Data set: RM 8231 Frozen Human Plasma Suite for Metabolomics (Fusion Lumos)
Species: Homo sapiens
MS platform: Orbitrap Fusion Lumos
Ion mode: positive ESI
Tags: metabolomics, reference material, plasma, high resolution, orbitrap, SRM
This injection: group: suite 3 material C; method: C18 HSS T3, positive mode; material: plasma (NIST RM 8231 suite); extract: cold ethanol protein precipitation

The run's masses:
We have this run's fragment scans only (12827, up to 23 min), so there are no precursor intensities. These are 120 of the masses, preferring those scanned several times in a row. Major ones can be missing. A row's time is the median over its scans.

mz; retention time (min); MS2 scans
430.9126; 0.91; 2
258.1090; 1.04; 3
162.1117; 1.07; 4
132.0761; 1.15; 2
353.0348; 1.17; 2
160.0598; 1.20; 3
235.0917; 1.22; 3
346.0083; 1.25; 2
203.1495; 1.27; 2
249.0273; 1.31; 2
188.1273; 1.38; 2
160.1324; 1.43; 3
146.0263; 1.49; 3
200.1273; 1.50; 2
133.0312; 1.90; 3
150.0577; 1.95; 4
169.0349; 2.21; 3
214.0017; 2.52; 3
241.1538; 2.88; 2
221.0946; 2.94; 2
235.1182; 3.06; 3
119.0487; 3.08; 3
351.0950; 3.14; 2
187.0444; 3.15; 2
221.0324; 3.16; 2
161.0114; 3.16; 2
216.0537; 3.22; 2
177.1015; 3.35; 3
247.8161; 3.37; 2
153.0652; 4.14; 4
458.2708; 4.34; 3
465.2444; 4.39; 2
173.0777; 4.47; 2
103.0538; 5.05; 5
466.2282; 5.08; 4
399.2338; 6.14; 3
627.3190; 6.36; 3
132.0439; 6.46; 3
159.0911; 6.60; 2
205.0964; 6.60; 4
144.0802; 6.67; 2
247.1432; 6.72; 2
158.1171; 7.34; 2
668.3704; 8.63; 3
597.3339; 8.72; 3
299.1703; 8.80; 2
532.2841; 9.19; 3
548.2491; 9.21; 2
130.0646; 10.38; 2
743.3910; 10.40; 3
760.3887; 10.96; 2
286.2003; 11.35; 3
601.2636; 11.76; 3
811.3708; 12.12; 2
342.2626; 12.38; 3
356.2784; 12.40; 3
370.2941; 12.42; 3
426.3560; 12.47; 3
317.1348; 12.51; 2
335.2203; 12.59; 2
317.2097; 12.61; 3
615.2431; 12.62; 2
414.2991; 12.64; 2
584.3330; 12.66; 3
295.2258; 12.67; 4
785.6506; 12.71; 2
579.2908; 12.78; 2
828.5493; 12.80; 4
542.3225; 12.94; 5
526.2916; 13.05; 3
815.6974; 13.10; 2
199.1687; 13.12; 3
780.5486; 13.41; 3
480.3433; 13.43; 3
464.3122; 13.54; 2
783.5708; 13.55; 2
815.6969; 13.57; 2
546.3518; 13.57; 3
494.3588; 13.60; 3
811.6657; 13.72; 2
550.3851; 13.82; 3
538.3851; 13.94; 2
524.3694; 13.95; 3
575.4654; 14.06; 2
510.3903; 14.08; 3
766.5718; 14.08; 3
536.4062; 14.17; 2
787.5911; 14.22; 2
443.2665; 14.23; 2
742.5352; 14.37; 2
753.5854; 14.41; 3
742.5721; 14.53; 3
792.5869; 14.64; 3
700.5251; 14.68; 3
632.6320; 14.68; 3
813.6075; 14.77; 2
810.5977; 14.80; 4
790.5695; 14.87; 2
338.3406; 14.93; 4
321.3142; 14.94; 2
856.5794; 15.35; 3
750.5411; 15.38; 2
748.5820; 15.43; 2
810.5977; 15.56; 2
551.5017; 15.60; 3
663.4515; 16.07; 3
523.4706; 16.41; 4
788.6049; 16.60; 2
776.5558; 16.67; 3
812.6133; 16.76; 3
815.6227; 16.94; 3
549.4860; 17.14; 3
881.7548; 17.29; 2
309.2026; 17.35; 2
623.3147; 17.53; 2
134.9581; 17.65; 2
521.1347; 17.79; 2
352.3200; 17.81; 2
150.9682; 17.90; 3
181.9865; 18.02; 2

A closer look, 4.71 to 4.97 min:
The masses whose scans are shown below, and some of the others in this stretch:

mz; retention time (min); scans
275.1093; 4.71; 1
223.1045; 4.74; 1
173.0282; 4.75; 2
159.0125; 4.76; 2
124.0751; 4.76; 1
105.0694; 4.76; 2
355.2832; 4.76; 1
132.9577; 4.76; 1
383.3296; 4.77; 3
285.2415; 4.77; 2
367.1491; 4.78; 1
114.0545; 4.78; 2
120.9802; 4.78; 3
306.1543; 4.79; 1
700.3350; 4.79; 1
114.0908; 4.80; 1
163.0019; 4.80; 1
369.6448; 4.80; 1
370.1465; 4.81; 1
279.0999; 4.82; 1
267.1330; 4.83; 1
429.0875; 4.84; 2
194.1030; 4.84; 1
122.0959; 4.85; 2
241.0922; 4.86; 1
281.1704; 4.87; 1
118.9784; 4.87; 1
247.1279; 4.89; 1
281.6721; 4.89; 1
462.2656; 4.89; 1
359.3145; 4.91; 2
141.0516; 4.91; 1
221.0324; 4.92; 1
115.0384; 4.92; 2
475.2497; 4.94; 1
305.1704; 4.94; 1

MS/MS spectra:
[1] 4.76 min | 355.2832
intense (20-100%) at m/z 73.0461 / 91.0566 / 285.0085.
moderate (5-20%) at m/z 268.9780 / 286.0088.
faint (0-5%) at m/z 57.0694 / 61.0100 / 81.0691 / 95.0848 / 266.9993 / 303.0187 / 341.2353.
Likely siloxane background ion.

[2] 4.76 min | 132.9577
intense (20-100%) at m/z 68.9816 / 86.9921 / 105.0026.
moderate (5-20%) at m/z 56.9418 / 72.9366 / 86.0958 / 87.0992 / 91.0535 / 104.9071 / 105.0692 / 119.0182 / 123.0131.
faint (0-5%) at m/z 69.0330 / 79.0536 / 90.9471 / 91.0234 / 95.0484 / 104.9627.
Neutral losses: C2H4O2 to 72.9366.

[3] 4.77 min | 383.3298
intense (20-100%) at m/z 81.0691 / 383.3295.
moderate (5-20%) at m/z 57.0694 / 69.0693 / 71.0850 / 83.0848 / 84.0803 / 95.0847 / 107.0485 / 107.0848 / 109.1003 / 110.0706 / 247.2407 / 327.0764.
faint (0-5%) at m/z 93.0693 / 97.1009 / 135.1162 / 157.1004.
By mass alone: 157.1004 C12H13+, 135.1162 C10H15+, 110.0706 C5H8N3+, 109.1003 C8H13+, 107.0848 C8H11+, 107.0485 C7H7O+, 97.1009 C7H13+, 95.0847 C7H11+, 93.0693 C7H9+, 84.0803 C5H10N+, 83.0848 C6H11+, 81.0691 C6H9+, 71.0850 C5H11+, 69.0693 C5H9+, 57.0694 C4H9+.

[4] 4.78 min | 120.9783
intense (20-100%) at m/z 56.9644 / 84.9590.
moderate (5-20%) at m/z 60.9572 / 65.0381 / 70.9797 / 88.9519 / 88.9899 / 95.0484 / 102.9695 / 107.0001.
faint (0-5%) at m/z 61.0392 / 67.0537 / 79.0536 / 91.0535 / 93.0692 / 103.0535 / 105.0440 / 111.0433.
Not annotated.

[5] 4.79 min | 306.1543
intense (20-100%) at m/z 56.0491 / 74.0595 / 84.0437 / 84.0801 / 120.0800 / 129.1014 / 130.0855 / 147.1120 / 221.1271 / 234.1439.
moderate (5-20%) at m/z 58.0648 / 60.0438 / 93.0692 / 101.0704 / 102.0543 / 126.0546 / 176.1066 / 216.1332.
By mass alone: 147.1120 C6H15N2O2+, 130.0855 C6H12NO2+, 129.1014 C6H13N2O+, 126.0546 C6H8NO2+, 102.0543 C4H8NO2+, 101.0704 C4H9N2O+, 93.0692 C7H9+, 84.0801 C5H10N+, 84.0437 C4H6NO+, 74.0595 C3H8NO+, 60.0438 C2H6NO+, 58.0648 C3H8N+, 56.0491 C3H6N+. Possible markers: 84.0801 (lysine or pipecolate immonium), 84.0437 (glutamate or glutamine fragment). Formula candidates: C13H24NO7+, score 0.18; C14H28NO2S2+, score 0.08.

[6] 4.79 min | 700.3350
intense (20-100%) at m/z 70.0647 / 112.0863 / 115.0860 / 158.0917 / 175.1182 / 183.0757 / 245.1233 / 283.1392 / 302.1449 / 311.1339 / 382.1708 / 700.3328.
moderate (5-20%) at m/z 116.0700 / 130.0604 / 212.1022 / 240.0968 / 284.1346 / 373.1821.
Ion C27H46N11O11+, likely [M+H]+ of C27H45N11O11; structure open. Likely class: Polypeptides.
Peak assignments:
- 700.3328 C27H46N11O11+ (precursor)
- 382.1708 C17H20N9O2+
- 311.1339 C14H15N8O+
- 302.1449 C12H16N9O+
- 284.1346 C12H14N9+
- 283.1392 C13H15N8+
- 212.1022 C9H14N3O3+
- 183.0757 C8H11N2O3+
- 175.1182 C6H15N4O2+
- 158.0917 C6H12N3O2+
- 130.0604 C4H8N3O2+
- 116.0700 C5H10NO2+
- 115.0860 C5H11N2O+
- 112.0863 C5H10N3+
- 70.0647 C4H8N+

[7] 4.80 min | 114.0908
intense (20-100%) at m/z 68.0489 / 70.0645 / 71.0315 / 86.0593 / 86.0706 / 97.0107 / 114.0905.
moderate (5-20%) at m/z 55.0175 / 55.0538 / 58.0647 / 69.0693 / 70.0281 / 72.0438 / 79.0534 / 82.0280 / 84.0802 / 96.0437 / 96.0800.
Ion C6H12NO+, likely [M+H]+ of C6H11NO; structure open.
Peak assignments:
- 114.0905 C6H12NO+ (precursor)
- 96.0800 C6H10N+ loss of H2O
- 86.0593 C4H8NO+ loss of C2H4
- 84.0802 C5H10N+ loss of CH2O
- 79.0534 C6H7+ loss of H2O + NH3
- 72.0438 C3H6NO+ loss of C3H6
- 70.0645 C4H8N+ loss of C2H4O
- 70.0281 C3H4NO+ loss of C3H8
- 69.0693 C5H9+ loss of CH3NO
- 68.0489 C4H6N+ loss of C2H6O
- 58.0647 C3H8N+ loss of C3H4O
- 55.0538 C4H7+ loss of C2H5NO
- 55.0175 C3H3O+ loss of C3H9N
Structure candidates for C6H11NO [M+H]+, most likely first:
- Caprolactam, OC1=NCCCCC1 0.33
- 2-imino-4-methylpentanal, CC(C)CC(=N)C=O 0.05
- 2-iminohexanal, CCCCC(=N)C=O 0.05
- something else 0.57

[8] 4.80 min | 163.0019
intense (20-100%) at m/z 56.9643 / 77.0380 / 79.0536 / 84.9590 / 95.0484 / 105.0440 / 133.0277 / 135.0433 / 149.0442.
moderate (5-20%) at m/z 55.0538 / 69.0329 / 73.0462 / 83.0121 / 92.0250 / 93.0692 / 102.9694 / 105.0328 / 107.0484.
Probably not a sample metabolite as such: calcium adduct ion, CaC2H7N2O4+.

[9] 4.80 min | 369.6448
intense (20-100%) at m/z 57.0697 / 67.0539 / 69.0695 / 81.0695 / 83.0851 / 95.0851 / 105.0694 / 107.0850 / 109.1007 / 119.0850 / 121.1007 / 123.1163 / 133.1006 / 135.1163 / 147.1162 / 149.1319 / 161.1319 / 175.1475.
By mass alone: 149.1319 C11H17+, 147.1162 C11H15+, 135.1163 C10H15+, 133.1006 C10H13+, 123.1163 C9H15+, 121.1007 C9H13+, 119.0850 C9H11+, 109.1007 C8H13+, 107.0850 C8H11+, 105.0694 C8H9+, 95.0851 C7H11+, 83.0851 C6H11+, 81.0695 C6H9+, 69.0695 C5H9+, 67.0539 C5H7+, 57.0697 C4H9+.

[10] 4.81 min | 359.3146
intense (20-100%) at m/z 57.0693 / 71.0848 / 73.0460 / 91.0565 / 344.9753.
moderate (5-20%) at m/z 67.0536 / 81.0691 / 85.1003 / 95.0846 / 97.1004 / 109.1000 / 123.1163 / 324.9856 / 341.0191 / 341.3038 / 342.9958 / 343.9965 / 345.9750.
Composition C21H43O4+; not identified further. Some main peaks are unassigned, so the spectrum may be mixed.

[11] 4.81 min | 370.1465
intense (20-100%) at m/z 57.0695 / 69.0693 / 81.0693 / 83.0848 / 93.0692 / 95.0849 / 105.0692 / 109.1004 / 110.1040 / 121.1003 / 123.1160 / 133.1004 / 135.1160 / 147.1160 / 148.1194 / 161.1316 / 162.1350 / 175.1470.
By mass alone: 161.1316 C12H17+, 147.1160 C11H15+, 135.1160 C10H15+, 133.1004 C10H13+, 123.1160 C9H15+, 121.1003 C9H13+, 109.1004 C8H13+, 105.0692 C8H9+, 95.0849 C7H11+, 93.0692 C7H9+, 83.0848 C6H11+, 81.0693 C6H9+, 69.0693 C5H9+, 57.0695 C4H9+.

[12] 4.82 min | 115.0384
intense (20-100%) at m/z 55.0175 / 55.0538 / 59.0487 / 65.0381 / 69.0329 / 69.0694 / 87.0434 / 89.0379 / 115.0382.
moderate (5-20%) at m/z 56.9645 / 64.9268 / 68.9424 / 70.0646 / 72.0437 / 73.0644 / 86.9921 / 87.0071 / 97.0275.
Neutral losses: CO to 87.0434, C2H4 to 87.0071, CH2O2 to 69.0329, C2H4O2 to 55.0175. By mass alone: 97.0275 C5H5O2+, 87.0434 C4H7O2+, 87.0071 C3H3O3+, 69.0329 C4H5O+, 65.0381 C5H5+, 59.0487 C3H7O+, 55.0538 C4H7+, 55.0175 C3H3O+.

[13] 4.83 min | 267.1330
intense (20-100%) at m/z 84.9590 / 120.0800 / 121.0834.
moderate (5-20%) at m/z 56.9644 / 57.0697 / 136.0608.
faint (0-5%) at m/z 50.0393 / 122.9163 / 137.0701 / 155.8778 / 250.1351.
Tentative composition C13H19N2O4+. Some main peaks are unassigned, so the spectrum may be mixed.

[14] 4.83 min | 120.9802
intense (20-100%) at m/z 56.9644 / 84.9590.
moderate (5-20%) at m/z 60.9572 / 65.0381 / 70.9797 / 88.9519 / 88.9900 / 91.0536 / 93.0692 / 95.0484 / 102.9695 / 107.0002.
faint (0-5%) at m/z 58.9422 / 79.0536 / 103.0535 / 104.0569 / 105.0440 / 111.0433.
Probably not a sample metabolite as such: calcium adduct ion, CaCH5O4+.

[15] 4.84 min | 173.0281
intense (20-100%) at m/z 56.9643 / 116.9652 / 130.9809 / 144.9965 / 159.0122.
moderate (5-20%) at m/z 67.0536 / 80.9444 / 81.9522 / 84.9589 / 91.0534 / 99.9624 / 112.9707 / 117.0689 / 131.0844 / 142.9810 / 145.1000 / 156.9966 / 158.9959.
Likely inorganic or metal-containing ion. A better scan would help confirm this.

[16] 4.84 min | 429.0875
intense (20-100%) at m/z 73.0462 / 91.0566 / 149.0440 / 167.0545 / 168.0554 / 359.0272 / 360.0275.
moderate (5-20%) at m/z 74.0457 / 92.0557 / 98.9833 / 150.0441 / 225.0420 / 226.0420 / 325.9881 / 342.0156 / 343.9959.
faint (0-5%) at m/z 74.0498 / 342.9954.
Likely siloxane background ion. A better scan would help confirm this.

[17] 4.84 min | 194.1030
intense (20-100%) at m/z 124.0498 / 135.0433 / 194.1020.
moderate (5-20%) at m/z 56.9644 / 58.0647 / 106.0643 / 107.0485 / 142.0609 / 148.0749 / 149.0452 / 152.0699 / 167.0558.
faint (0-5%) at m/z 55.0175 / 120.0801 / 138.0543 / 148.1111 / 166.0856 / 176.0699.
Ion C8H12N5O+, likely [M+H]+ of C8H11N5O; structure open.

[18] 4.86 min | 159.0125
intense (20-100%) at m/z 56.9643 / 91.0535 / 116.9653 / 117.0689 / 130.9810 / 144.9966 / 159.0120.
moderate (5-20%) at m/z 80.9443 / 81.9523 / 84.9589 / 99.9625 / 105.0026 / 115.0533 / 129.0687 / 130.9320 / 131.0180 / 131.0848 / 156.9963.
Neutral losses: CO to 131.0180, C2H4 to 130.9810, C3H6 to 116.9653.

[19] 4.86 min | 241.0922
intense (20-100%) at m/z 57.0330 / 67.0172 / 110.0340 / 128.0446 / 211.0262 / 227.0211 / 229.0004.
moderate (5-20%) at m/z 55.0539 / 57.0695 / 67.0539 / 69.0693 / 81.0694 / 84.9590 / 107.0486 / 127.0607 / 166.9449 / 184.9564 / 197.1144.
Composition C9H13N4O4+; not identified further.
Peak assignments:
- 128.0446 C4H6N3O2+
- 127.0607 C4H7N4O+
- 110.0340 C4H4N3O+
- 107.0486 C7H7O+
- 81.0694 C6H9+
- 69.0693 C5H9+
- 67.0539 C5H7+
- 67.0172 C4H3O+
- 57.0695 C4H9+
- 57.0330 C3H5O+
- 55.0539 C4H7+

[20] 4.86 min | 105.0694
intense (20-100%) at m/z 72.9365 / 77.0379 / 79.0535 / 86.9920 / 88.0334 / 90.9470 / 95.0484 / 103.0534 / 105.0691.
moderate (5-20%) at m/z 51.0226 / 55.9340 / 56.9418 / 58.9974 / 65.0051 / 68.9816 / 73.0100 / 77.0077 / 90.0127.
Tentative composition C8H9+. Some main peaks are unassigned, so the spectrum may be mixed.

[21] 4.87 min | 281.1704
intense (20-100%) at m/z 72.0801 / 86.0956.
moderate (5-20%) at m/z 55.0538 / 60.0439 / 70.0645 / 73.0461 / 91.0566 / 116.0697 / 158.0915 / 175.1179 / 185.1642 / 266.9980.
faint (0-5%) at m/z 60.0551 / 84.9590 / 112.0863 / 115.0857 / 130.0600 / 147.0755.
By mass alone: 158.0915 C6H12N3O2+, 116.0697 C5H10NO2+, 86.0956 C5H12N+, 72.0801 C4H10N+, 70.0645 C4H8N+, 60.0439 C2H6NO+, 55.0538 C4H7+. Possible markers: 86.0956 (leucine or isoleucine immonium), 70.0645 (proline immonium).

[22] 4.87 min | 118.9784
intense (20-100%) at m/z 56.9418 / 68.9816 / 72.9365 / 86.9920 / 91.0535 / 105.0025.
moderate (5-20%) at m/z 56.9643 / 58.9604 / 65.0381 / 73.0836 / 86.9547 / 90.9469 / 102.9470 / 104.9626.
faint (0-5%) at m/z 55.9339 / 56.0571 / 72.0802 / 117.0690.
Probably not a sample metabolite as such: iron adduct ion, FeC2H7O2+.

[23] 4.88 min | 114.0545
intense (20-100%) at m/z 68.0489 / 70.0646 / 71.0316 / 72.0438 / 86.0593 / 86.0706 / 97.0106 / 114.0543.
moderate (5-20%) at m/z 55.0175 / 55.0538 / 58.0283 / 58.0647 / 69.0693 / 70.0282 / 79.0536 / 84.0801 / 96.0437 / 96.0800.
Ion C5H8NO2+, likely [M+H]+ of C5H7NO2; structure open.
Peak assignments:
- 114.0543 C5H8NO2+ (precursor)
- 96.0437 C5H6NO+ loss of H2O
- 86.0593 C4H8NO+ loss of CO
- 72.0438 C3H6NO+ loss of C2H2O
- 70.0646 C4H8N+ loss of CO2
- 70.0282 C3H4NO+ loss of C2H4O
- 68.0489 C4H6N+ loss of CH2O2
- 58.0647 C3H8N+ loss of C2O2
- 58.0283 C2H4NO+ loss of C3H4O
- 55.0538 C4H7+ loss of CHNO2
- 55.0175 C3H3O+ loss of C2H5NO

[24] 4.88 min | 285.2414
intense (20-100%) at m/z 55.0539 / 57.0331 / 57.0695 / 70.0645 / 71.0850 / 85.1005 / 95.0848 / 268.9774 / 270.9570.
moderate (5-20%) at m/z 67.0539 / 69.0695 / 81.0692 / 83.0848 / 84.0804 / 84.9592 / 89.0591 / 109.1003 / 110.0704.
By mass alone: 109.1003 C8H13+, 95.0848 C7H11+, 89.0591 C4H9O2+, 85.1005 C6H13+, 84.0804 C5H10N+, 83.0848 C6H11+, 81.0692 C6H9+, 71.0850 C5H11+, 70.0645 C4H8N+, 69.0695 C5H9+, 67.0539 C5H7+, 57.0695 C4H9+, 57.0331 C3H5O+, 55.0539 C4H7+. Possible markers: 70.0645 (proline immonium).

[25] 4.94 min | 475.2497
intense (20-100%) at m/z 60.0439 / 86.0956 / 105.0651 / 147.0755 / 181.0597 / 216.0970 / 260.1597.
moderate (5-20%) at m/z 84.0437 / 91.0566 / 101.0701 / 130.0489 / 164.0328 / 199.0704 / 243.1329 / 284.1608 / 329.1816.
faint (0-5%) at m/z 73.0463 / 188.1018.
Ion C19H35N6O8+, likely [M+H]+ of C19H34N6O8; structure open. Likely class: Polypeptides.
Peak assignments:
- 216.0970 C8H14N3O4+
- 188.1018 C7H14N3O3+
- 181.0597 C8H9N2O3+
- 164.0328 C8H6NO3+
- 147.0755 C5H11N2O3+
- 130.0489 C5H8NO3+
- 105.0651 C3H9N2O2+
- 101.0701 C4H9N2O+
- 86.0956 C5H12N+
- 84.0437 C4H6NO+
- 60.0439 C2H6NO+
Structure candidates for C19H34N6O8 [M+H]+, most likely first:
- CC(C)CC(NC(=O)C(CCC(N)=O)NC(=O)C(N)CO)C(=O)NC(CCC(N)=O)C(=O)O (in silico) 0.15
- CCC(C)C(NC(=O)C(CCC(N)=O)NC(=O)C(N)CO)C(=O)NC(CCC(N)=O)C(=O)O (in silico) 0.06
- something else 0.79

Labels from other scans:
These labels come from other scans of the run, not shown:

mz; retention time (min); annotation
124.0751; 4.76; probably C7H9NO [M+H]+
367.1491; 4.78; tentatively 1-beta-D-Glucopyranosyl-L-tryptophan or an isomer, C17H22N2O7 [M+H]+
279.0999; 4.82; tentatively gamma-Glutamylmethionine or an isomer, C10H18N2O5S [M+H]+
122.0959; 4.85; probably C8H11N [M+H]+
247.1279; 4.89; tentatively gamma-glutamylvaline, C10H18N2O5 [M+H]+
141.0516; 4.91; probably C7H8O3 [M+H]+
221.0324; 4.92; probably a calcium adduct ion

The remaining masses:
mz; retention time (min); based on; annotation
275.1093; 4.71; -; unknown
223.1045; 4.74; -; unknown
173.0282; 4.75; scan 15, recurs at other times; probably an inorganic or metal-containing ion (perhaps background, or a peak's tail)
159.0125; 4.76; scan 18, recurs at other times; unknown (perhaps background, or a peak's tail)
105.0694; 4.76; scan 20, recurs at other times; tentatively C8H9+ (the spectrum may be mixed) (perhaps background, or a peak's tail)
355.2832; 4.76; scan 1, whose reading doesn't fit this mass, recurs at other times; unknown (perhaps background, or a peak's tail)
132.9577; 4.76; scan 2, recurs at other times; unknown (perhaps background, or a peak's tail)
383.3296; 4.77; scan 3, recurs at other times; unknown (perhaps background, or a peak's tail)
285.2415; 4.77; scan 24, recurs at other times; unknown (perhaps background, or a peak's tail)
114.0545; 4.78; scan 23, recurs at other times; probably C5H7NO2 [M+H]+ (perhaps background, or a peak's tail)
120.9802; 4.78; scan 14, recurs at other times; probably a calcium adduct ion (perhaps background, or a peak's tail)
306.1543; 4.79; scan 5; unknown
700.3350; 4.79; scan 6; probably C27H45N11O11 [M+H]+
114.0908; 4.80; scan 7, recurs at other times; probably C6H11NO [M+H]+ (perhaps background, or a peak's tail)
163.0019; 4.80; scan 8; probably a calcium adduct ion
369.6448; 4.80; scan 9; unknown
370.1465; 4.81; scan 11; unknown
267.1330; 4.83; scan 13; tentatively C13H19N2O4+ (the spectrum may be mixed)
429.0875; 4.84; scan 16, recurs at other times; probably a siloxane background ion (perhaps background, or a peak's tail)
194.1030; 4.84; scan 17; probably C8H11N5O [M+H]+
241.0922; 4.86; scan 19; C9H13N4O4+
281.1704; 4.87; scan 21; unknown
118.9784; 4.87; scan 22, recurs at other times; probably an iron adduct ion (perhaps background, or a peak's tail)
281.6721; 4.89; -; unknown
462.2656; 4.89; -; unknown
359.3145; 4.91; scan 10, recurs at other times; probably C21H43O4+ (the spectrum may be mixed) (perhaps background, or a peak's tail)
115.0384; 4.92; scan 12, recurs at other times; unknown (perhaps background, or a peak's tail)
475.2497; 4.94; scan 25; probably C19H34N6O8 [M+H]+
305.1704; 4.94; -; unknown